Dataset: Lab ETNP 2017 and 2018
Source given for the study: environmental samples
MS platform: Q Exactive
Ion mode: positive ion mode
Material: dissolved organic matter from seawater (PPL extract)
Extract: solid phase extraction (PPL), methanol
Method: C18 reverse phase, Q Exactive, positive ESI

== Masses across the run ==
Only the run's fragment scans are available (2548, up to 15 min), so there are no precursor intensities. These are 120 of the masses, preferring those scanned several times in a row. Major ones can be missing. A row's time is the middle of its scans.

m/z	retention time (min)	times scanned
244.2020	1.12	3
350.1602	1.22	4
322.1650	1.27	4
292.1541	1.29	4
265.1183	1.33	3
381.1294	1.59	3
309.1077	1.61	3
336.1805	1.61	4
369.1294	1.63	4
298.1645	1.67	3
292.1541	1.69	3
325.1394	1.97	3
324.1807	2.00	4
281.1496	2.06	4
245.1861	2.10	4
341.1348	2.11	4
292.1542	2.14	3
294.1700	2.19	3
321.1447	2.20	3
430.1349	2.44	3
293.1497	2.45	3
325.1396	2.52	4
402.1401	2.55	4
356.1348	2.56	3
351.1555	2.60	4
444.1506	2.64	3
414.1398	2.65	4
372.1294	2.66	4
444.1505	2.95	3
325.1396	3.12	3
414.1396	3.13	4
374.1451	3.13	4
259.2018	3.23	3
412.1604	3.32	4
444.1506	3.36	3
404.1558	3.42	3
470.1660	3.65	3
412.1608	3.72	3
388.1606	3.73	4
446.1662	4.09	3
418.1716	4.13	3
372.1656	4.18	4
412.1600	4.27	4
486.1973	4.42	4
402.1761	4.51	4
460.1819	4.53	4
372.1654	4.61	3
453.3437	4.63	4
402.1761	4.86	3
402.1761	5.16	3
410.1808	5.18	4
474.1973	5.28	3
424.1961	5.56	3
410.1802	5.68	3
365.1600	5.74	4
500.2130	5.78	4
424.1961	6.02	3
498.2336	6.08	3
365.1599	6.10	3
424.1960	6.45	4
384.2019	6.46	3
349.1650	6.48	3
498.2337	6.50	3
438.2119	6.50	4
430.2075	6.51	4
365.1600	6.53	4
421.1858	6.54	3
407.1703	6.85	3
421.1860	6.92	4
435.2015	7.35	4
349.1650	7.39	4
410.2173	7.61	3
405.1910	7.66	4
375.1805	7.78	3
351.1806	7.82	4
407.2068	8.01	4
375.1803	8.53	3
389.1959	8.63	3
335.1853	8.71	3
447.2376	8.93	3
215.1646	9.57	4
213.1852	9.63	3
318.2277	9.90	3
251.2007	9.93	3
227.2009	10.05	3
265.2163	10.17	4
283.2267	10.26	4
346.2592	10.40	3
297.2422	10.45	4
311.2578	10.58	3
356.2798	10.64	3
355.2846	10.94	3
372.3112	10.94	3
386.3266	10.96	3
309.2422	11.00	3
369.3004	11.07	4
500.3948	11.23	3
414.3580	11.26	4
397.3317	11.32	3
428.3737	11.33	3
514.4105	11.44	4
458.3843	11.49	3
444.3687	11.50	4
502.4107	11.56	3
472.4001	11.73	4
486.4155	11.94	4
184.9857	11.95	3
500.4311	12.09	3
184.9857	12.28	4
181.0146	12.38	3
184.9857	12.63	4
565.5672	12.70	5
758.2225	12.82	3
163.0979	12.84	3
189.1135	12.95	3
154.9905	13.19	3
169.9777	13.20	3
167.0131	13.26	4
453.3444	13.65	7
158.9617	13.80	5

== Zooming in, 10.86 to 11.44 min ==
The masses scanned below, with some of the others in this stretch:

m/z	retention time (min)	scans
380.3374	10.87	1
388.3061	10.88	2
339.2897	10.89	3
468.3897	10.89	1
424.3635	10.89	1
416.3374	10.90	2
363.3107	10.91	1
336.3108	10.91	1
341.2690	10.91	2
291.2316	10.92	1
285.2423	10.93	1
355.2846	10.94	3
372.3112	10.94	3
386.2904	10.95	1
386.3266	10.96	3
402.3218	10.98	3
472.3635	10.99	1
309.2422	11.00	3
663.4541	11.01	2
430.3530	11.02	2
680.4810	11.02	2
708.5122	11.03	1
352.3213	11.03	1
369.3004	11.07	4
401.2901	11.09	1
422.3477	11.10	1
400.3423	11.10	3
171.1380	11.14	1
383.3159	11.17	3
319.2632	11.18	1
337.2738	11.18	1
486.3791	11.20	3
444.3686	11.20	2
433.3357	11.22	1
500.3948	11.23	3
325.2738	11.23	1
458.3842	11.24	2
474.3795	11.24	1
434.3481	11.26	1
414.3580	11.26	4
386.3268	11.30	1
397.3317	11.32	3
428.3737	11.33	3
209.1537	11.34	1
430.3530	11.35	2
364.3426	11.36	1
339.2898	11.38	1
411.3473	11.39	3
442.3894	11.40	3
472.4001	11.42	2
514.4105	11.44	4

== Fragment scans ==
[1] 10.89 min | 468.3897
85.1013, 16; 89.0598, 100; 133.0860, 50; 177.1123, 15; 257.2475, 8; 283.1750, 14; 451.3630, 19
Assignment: Likely formula C24H50O7 ([M+NH4]+, ion C24H54NO7+). Class: Organooxygen compounds.
Chance of each structure for C24H50O7 [M+NH4]+: Hexaethylene glycol monododecyl ether, CCCCCCCCCCCCOCCOCCOCCOCCOCCOCCO 0.38 | CCCCCCCCCCC(C)OCCOCCOCCOCCOCCOCCO (in silico) 0.05 | something else 0.57
Peaks: 85.1013 C6H13+ | 257.2475 C16H33O2+ | 283.1750 C12H27O7+ (C12H27N lost) | 451.3630 C24H51O7+ (NH3 lost)

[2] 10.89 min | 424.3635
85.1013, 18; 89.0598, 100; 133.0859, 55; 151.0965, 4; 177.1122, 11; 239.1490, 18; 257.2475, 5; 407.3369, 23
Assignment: Likely Laureth-5, CCCCCCCCCCCCOCCOCCOCCOCCOCCO or a close isomer (C22H46O6, [M+NH4]+). Class: Organooxygen compounds.
Peaks: 85.1013 C6H13+ | 151.0965 C6H15O4+ | 239.1490 C10H23O6+ (C12H27N lost) | 407.3369 C22H47O6+ (NH3 lost)

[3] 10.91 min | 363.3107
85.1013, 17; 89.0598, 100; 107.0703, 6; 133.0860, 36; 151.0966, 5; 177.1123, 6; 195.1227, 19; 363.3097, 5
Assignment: [M+H]+ of C20H42O5; a weak lead is 3,6,9,12-Tetraoxatetracosan-1-ol, CCCCCCCCCCCCOCCOCCOCCOCCO or something close to it. Class: Organooxygen compounds.
Chance of each structure for C20H42O5 [M+H]+: 3,6,9,12-Tetraoxatetracosan-1-ol, CCCCCCCCCCCCOCCOCCOCCOCCO 0.30 | 2-[2-[2-[2-(3-methylundecoxy)ethoxy]ethoxy]ethoxy]ethanol, CCCCCCCCC(C)CCOCCOCCOCCOCCO 0.03 | something else 0.67
Peaks: 85.1013 C6H13+ | 107.0703 C4H11O3+ | 151.0966 C6H15O4+ | 195.1227 C8H19O5+ (C12H24 lost) | 363.3097 C20H43O5+ precursor

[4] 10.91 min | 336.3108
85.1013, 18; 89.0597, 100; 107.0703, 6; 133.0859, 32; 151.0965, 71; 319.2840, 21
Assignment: Likely Triethylene Glycol Monododecyl Ether, CCCCCCCCCCCCOCCOCCOCCO or a close isomer (C18H38O4, [M+NH4]+). Class: Organooxygen compounds.
Peaks: 85.1013 C6H13+ | 107.0703 C4H11O3+ | 151.0965 C6H15O4+ (C12H27N lost) | 319.2840 C18H39O4+ (NH3 lost)

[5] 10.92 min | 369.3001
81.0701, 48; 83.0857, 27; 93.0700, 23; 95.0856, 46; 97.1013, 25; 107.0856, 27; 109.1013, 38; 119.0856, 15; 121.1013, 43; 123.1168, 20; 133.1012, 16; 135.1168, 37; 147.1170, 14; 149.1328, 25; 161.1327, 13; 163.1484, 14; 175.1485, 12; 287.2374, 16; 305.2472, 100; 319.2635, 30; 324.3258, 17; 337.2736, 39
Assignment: Likely formula C22H40O4 ([M+H]+, ion C22H41O4+). Class: Fatty Acyls.
Chance of each structure for C22H40O4 [M+H]+: dimethyl (E)-icos-10-enedioate, COC(=O)CCCCCCCCC=CCCCCCCCCC(=O)OC 0.47 | something else 0.53
Peaks: 81.0701 C6H9+ | 83.0857 C6H11+ | 93.0700 C7H9+ | 95.0856 C7H11+ | 97.1013 C7H13+ | 107.0856 C8H11+ | 109.1013 C8H13+ | 119.0856 C9H11+ | 121.1013 C9H13+ | 123.1168 C9H15+ | 133.1012 C10H13+ | 135.1168 C10H15+ | 147.1170 C11H15+ | 149.1328 C11H17+ | 161.1327 C12H17+ | 163.1484 C12H19+ | 175.1485 C13H19+ | 287.2374 C20H31O+ | 305.2472 C20H33O2+ | 319.2635 C21H35O2+ | 337.2736 C21H37O3+ (CH4O lost)

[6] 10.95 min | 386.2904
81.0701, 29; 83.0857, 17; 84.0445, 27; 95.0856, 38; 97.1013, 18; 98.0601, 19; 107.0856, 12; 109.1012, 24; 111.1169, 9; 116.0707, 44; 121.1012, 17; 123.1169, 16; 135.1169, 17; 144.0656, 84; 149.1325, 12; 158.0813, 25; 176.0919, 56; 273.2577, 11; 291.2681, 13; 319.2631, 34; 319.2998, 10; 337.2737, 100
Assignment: Ion formula C21H40NO5+; adduct and structure open.
Peaks: 81.0701 C6H9+ | 83.0857 C6H11+ | 84.0445 C4H6NO+ | 95.0856 C7H11+ | 97.1013 C7H13+ | 98.0601 C5H8NO+ | 107.0856 C8H11+ | 109.1012 C8H13+ | 111.1169 C8H15+ | 116.0707 C5H10NO2+ | 121.1012 C9H13+ | 123.1169 C9H15+ | 135.1169 C10H15+ | 144.0656 C6H10NO3+ | 149.1325 C11H17+ | 158.0813 C7H12NO3+ | 176.0919 C7H14NO4+ | 273.2577 C20H33+ | 291.2681 C20H35O+ (CH5NO4 lost)

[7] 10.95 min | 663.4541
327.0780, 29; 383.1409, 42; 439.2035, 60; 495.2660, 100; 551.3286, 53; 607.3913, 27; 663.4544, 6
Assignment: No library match. Candidate ion formulas, none certain: C42H64O4P+, score 0.64. Top candidate: [M+H]+ of C42H63O4P. Assuming C42H64O4P+: assigned ions: 607.3913 C38H56O4P+, 551.3286 C34H48O4P+, 495.2660 C30H40O4P+, 439.2035 C26H32O4P+, 383.1409 C22H24O4P+, 327.0780 C18H16O4P+. Losses from the precursor: C4H8 to 607.3913.

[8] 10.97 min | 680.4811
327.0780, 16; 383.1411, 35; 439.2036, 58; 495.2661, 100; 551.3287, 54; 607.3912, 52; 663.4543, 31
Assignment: [M+NH4]+ of C42H63O4P, probably Tris(2,4-di-tert-butylphenyl)phosphate, CC(C)(C)c1ccc(OP(=O)(Oc2ccc(C(C)(C)C)cc2C(C)(C)C)Oc2ccc(C(C)(C)C)cc2C(C)(C)C)c(C(C)(C)C)c1. Class: Organic phosphoric acids and derivatives.
Chance of each structure for C42H63O4P [M+NH4]+: Tris(2,4-di-tert-butylphenyl)phosphate, CC(C)(C)c1ccc(OP(=O)(Oc2ccc(C(C)(C)C)cc2C(C)(C)C)Oc2ccc(C(C)(C)C)cc2C(C)(C)C)c(C(C)(C)C)c1 0.84 | something else 0.16
Peaks: 327.0780 C18H16O4P+ | 383.1411 C22H24O4P+ | 439.2036 C26H32O4P+ | 495.2661 C30H40O4P+ (C12H27N lost) | 551.3287 C34H48O4P+ (C8H19N lost) | 607.3912 C38H56O4P+ (C4H11N lost) | 663.4543 C42H64O4P+ (NH3 lost)

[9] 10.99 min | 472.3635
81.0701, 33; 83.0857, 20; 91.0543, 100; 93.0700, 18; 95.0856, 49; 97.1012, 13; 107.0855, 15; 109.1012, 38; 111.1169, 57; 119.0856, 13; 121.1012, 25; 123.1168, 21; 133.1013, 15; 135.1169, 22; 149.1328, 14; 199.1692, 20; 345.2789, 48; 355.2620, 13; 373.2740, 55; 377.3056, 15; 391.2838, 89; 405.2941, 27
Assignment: Ion formula probably C26H50NO6+.
Peaks: 81.0701 C6H9+ | 83.0857 C6H11+ | 91.0543 C7H7+ | 93.0700 C7H9+ | 95.0856 C7H11+ | 97.1012 C7H13+ | 107.0855 C8H11+ | 109.1012 C8H13+ | 111.1169 C8H15+ | 119.0856 C9H11+ | 121.1012 C9H13+ | 123.1168 C9H15+ | 133.1013 C10H13+ | 135.1169 C10H15+ | 149.1328 C11H17+ | 199.1692 C12H23O2+ | 345.2789 C23H37O2+ | 373.2740 C24H37O3+ | 377.3056 C24H41O3+ | 391.2838 C24H39O4+

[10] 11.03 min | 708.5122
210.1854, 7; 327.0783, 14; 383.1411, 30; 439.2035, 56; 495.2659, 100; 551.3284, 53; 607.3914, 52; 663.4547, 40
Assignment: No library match. Candidate ion formulas, none certain: C44H71NO4P+, score 0.19. Losses from the precursor: C2H7N to 663.4547.

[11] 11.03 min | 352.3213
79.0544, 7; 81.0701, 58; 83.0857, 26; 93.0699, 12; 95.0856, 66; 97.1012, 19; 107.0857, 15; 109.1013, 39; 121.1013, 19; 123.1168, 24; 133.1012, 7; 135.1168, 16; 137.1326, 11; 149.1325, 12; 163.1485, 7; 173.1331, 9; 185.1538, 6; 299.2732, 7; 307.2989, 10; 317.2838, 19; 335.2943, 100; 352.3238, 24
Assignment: A weak lead: FA 22:3, C22H38O2, [M+NH4]+.
Peaks: 79.0544 C6H7+ | 81.0701 C6H9+ | 83.0857 C6H11+ | 93.0699 C7H9+ | 95.0856 C7H11+ | 97.1012 C7H13+ | 107.0857 C8H11+ | 109.1013 C8H13+ | 121.1013 C9H13+ | 123.1168 C9H15+ | 133.1012 C10H13+ | 135.1168 C10H15+ | 137.1326 C10H17+ | 149.1325 C11H17+ | 163.1485 C12H19+ (C10H23NO2 lost) | 173.1331 C13H17+ | 185.1538 C11H21O2+ (C11H21N lost) | 299.2732 C22H35+ (2 H2O + NH3 lost) | 307.2989 C21H39O+ (CH3NO lost) | 317.2838 C22H37O+ (H2O + NH3 lost) | 335.2943 C22H39O2+ (NH3 lost) | 352.3238 C22H42NO2+ precursor

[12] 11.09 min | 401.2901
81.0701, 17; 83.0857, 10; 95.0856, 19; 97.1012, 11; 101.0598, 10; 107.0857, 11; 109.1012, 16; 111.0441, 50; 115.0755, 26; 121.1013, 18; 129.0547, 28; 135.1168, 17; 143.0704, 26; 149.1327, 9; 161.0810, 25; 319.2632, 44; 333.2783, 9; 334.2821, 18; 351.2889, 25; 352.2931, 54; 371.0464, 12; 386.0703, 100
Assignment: Likely formula C22H40O6 ([M+H]+, ion C22H41O6+). Class: Fatty Acyls. A better scan would help confirm this.
Peaks: 81.0701 C6H9+ | 83.0857 C6H11+ | 95.0856 C7H11+ | 97.1012 C7H13+ | 101.0598 C5H9O2+ | 107.0857 C8H11+ | 109.1012 C8H13+ | 111.0441 C6H7O2+ | 115.0755 C6H11O2+ | 121.1013 C9H13+ | 129.0547 C6H9O3+ | 135.1168 C10H15+ | 143.0704 C7H11O3+ | 149.1327 C11H17+ | 161.0810 C7H13O4+ | 319.2632 C21H35O2+

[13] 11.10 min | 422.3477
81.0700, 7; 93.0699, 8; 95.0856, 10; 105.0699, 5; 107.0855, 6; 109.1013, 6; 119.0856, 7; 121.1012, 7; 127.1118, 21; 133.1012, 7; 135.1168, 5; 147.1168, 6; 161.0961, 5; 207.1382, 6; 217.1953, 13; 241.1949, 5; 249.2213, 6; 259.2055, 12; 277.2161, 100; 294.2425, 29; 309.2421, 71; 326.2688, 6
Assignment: Ion formula probably C22H48NO6+. A better scan would help confirm this.

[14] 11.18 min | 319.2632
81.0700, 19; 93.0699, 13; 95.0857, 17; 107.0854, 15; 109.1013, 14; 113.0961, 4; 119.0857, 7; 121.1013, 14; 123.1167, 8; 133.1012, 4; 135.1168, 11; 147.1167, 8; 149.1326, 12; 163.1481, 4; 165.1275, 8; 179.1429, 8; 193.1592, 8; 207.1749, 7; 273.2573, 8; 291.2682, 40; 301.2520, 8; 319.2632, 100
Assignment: Ion formula C21H35O2+; adduct and structure open.
Peaks: 81.0700 C6H9+ | 93.0699 C7H9+ | 95.0857 C7H11+ | 107.0854 C8H11+ | 109.1013 C8H13+ | 113.0961 C7H13O+ | 119.0857 C9H11+ | 121.1013 C9H13+ (C12H22O2 lost) | 123.1167 C9H15+ (C12H20O2 lost) | 133.1012 C10H13+ (C11H22O2 lost) | 135.1168 C10H15+ (C11H20O2 lost) | 147.1167 C11H15+ (C10H20O2 lost) | 149.1326 C11H17+ (C10H18O2 lost) | 163.1481 C12H19+ (C9H16O2 lost) | 165.1275 C11H17O+ (C10H18O lost) | 179.1429 C12H19O+ (C9H16O lost) | 193.1592 C13H21O+ (C8H14O lost) | 207.1749 C14H23O+ (C7H12O lost) | 273.2573 C20H33+ (CH2O2 lost) | 291.2682 C20H35O+ (CO lost) | 301.2520 C21H33O+ (H2O lost) | 319.2632 C21H35O2+ precursor

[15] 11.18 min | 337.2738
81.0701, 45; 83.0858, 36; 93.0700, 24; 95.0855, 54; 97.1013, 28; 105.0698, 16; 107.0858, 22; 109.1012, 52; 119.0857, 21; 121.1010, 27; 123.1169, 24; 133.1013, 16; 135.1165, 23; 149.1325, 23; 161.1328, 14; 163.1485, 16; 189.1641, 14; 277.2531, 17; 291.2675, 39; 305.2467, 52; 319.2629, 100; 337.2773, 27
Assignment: Ion formula C21H37O3+; adduct and structure open.
Peaks: 81.0701 C6H9+ | 83.0858 C6H11+ | 93.0700 C7H9+ | 95.0855 C7H11+ | 97.1013 C7H13+ | 105.0698 C8H9+ | 107.0858 C8H11+ | 109.1012 C8H13+ | 119.0857 C9H11+ | 121.1010 C9H13+ | 123.1169 C9H15+ | 133.1013 C10H13+ | 135.1165 C10H15+ | 149.1325 C11H17+ (C10H20O3 lost) | 161.1328 C12H17+ (C9H20O3 lost) | 163.1485 C12H19+ (C9H18O3 lost) | 189.1641 C14H21+ (C7H16O3 lost) | 277.2531 C19H33O+ (C2H4O2 lost) | 291.2675 C20H35O+ (CH2O2 lost) | 305.2467 C20H33O2+ (CH4O lost) | 319.2629 C21H35O2+ (H2O lost) | 337.2773 C21H37O3+ precursor

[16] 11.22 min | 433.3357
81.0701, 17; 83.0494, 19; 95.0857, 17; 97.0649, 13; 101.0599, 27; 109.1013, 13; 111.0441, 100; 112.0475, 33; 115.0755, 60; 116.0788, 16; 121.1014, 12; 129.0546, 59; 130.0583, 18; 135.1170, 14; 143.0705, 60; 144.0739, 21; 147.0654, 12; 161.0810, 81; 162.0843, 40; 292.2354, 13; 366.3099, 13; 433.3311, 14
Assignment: Ion formula probably C23H46NO6+. What was isolated is the M+1 isotope of that ion.

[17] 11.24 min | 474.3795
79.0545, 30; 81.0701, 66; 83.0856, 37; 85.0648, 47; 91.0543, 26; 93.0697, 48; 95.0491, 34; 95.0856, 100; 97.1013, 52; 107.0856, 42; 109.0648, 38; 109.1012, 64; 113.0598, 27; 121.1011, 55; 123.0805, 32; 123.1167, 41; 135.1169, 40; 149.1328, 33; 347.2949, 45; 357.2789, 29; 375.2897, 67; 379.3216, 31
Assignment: Ion formula probably C26H52NO6+. This ion alone may not settle the call.
Peaks: 79.0545 C6H7+ | 81.0701 C6H9+ | 83.0856 C6H11+ | 85.0648 C5H9O+ | 91.0543 C7H7+ | 93.0697 C7H9+ | 95.0491 C6H7O+ | 95.0856 C7H11+ | 97.1013 C7H13+ | 107.0856 C8H11+ | 109.0648 C7H9O+ | 109.1012 C8H13+ | 113.0598 C6H9O2+ | 121.1011 C9H13+ | 123.0805 C8H11O+ | 123.1167 C9H15+ | 135.1169 C10H15+ | 149.1328 C11H17+ | 347.2949 C23H39O2+ | 357.2789 C24H37O2+ | 375.2897 C24H39O3+ | 379.3216 C24H43O3+

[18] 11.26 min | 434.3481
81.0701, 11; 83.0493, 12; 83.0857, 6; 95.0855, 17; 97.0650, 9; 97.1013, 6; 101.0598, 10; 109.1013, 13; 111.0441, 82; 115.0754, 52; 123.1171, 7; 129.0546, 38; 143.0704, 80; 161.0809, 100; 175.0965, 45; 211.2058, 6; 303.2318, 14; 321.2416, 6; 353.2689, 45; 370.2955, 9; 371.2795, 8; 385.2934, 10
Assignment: Likely formula C23H44O6 ([M+NH4]+, ion C23H48NO6+).
Peaks: 81.0701 C6H9+ | 83.0493 C5H7O+ | 83.0857 C6H11+ | 95.0855 C7H11+ | 97.0650 C6H9O+ | 97.1013 C7H13+ | 101.0598 C5H9O2+ | 109.1013 C8H13+ | 111.0441 C6H7O2+ | 115.0754 C6H11O2+ | 123.1171 C9H15+ | 129.0546 C6H9O3+ | 143.0704 C7H11O3+ | 161.0809 C7H13O4+ | 175.0965 C8H15O4+ | 211.2058 C14H27O+ | 303.2318 C20H31O2+ | 321.2416 C20H33O3+ | 353.2689 C21H37O4+ | 370.2955 C21H40NO4+ | 371.2795 C21H39O5+

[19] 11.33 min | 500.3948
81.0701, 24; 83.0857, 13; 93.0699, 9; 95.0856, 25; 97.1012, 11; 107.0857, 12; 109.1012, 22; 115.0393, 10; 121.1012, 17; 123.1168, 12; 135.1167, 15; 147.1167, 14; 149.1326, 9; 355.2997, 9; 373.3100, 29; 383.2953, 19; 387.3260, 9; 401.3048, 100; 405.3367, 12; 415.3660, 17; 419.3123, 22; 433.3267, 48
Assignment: Likely formula C28H50O6 ([M+NH4]+, ion C28H54NO6+).
Peaks: 81.0701 C6H9+ | 83.0857 C6H11+ | 93.0699 C7H9+ | 95.0856 C7H11+ | 97.1012 C7H13+ | 107.0857 C8H11+ | 109.1012 C8H13+ | 115.0393 C5H7O3+ | 121.1012 C9H13+ | 123.1168 C9H15+ | 135.1167 C10H15+ | 147.1167 C11H15+ | 149.1326 C11H17+ | 355.2997 C25H39O+ | 373.3100 C25H41O2+ | 383.2953 C26H39O2+ | 387.3260 C26H43O2+ | 401.3048 C26H41O3+ | 405.3367 C26H45O3+

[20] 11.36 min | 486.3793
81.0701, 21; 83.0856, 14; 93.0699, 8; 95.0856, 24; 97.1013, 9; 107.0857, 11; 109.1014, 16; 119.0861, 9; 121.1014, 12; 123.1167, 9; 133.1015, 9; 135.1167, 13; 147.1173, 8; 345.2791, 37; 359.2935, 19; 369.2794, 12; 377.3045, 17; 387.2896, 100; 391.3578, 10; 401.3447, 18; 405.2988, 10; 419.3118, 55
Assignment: Likely formula C27H48O6 ([M+NH4]+, ion C27H52NO6+).
Peaks: 81.0701 C6H9+ | 83.0856 C6H11+ | 93.0699 C7H9+ | 95.0856 C7H11+ | 97.1013 C7H13+ | 107.0857 C8H11+ | 109.1014 C8H13+ | 119.0861 C9H11+ | 121.1014 C9H13+ | 123.1167 C9H15+ | 133.1015 C10H13+ | 135.1167 C10H15+ | 147.1173 C11H15+ | 359.2935 C24H39O2+ | 369.2794 C25H37O2+ | 377.3045 C24H41O3+ | 387.2896 C25H39O3+ | 391.3578 C26H47O2+ (CH5NO4 lost)

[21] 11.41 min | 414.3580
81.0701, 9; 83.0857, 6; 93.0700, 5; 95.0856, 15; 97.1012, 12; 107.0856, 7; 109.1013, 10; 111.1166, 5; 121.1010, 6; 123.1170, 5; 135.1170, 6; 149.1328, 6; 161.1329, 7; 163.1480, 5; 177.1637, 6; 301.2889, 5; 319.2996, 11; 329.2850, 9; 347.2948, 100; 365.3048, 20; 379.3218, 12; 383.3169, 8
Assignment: Ion formula C24H48NO4+; adduct and structure open.
Peaks: 81.0701 C6H9+ | 83.0857 C6H11+ | 93.0700 C7H9+ | 95.0856 C7H11+ | 97.1012 C7H13+ | 107.0856 C8H11+ | 109.1013 C8H13+ | 111.1166 C8H15+ | 121.1010 C9H13+ | 123.1170 C9H15+ | 135.1170 C10H15+ | 149.1328 C11H17+ | 161.1329 C12H17+ | 163.1480 C12H19+ | 177.1637 C13H21+ | 301.2889 C22H37+ | 319.2996 C22H39O+ | 329.2850 C23H37O+ | 347.2948 C23H39O2+ | 365.3048 C23H41O3+ | 379.3218 C24H43O3+ (H2O + NH3 lost) | 383.3169 C23H43O4+ (CH5N lost)

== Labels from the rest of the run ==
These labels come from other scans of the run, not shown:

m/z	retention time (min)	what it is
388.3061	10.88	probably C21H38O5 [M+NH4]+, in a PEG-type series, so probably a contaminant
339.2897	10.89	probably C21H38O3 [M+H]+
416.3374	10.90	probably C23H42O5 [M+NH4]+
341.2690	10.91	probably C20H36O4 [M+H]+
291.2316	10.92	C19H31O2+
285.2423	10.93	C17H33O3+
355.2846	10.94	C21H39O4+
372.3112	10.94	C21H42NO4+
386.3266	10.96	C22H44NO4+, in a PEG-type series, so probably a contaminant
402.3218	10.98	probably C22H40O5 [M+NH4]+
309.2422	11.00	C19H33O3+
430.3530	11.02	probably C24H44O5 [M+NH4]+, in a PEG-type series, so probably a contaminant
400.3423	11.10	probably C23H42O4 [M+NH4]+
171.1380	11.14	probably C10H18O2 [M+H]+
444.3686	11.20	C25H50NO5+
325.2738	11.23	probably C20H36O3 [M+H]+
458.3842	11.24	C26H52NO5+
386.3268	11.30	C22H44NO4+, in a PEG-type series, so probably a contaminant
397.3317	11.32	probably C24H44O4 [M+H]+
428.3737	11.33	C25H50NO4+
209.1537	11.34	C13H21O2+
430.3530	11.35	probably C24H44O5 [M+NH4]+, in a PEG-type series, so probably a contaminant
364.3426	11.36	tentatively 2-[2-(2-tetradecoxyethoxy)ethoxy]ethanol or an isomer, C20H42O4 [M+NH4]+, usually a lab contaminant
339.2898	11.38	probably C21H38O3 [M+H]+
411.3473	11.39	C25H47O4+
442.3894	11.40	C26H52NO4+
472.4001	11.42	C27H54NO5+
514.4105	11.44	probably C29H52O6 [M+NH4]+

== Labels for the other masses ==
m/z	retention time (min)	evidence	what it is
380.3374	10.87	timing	probably [M+NH4]+ of the molecule that gives 363.3107 (tentatively 3,6,9,12-Tetraoxatetracosan-1-ol or an isomer), usually a lab contaminant
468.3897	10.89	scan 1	probably C24H50O7 [M+NH4]+
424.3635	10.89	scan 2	likely Laureth-5 or an isomer, C22H46O6 [M+NH4]+, usually a lab contaminant
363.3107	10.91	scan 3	tentatively 3,6,9,12-Tetraoxatetracosan-1-ol or an isomer, C20H42O5 [M+H]+, usually a lab contaminant
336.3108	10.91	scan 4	likely Triethylene Glycol Monododecyl Ether or an isomer, C18H38O4 [M+NH4]+, usually a lab contaminant
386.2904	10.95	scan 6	C21H40NO5+
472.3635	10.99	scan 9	tentatively C26H50NO6+
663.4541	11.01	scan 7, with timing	probably [M+H]+ of the molecule that gives 680.4810 (likely Tris(2,4-di-tert-butylphenyl)phosphate), usually a lab contaminant
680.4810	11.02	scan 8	likely Tris(2,4-di-tert-butylphenyl)phosphate, C42H63O4P [M+NH4]+, usually a lab contaminant
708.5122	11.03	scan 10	not assigned
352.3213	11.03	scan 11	tentatively FA 22:3, C22H38O2 [M+NH4]+
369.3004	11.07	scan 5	probably C22H40O4 [M+H]+
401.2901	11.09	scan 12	probably C22H40O6 [M+H]+
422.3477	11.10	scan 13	tentatively C22H48NO6+
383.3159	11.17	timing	probably [M+H]+ of the molecule that gives 400.3423 (C23H42O4)
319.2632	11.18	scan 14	C21H35O2+
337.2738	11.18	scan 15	C21H37O3+
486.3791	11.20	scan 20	probably C27H48O6 [M+NH4]+
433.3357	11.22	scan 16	perhaps an isotope peak of C23H46NO6+
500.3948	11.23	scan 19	probably C28H50O6 [M+NH4]+
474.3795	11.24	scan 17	tentatively C26H52NO6+, in a PEG-type series, so probably a contaminant
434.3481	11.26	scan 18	probably C23H44O6 [M+NH4]+
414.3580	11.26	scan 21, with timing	probably [M+NH4]+ of the molecule that gives 397.3317 (C24H44O4)

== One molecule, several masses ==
- At 10.91 min, 2 masses probably come from one molecule, tentatively 3,6,9,12-Tetraoxatetracosan-1-ol or an isomer (C20H42O5), usually a lab contaminant: 363.3107 [M+H]+ and 380.3374 [M+NH4]+.
- At 11.02 min, 2 masses probably come from one molecule, likely Tris(2,4-di-tert-butylphenyl)phosphate (C42H63O4P), usually a lab contaminant: 680.4810 [M+NH4]+ and 663.4541 [M+H]+.
- At 11.10 min, 2 masses probably come from one molecule, C23H42O4: 400.3423 [M+NH4]+ and 383.3159 [M+H]+.
- At 11.32 min, 2 masses probably come from one molecule, C24H44O4: 397.3317 [M+H]+ and 414.3580 [M+NH4]+.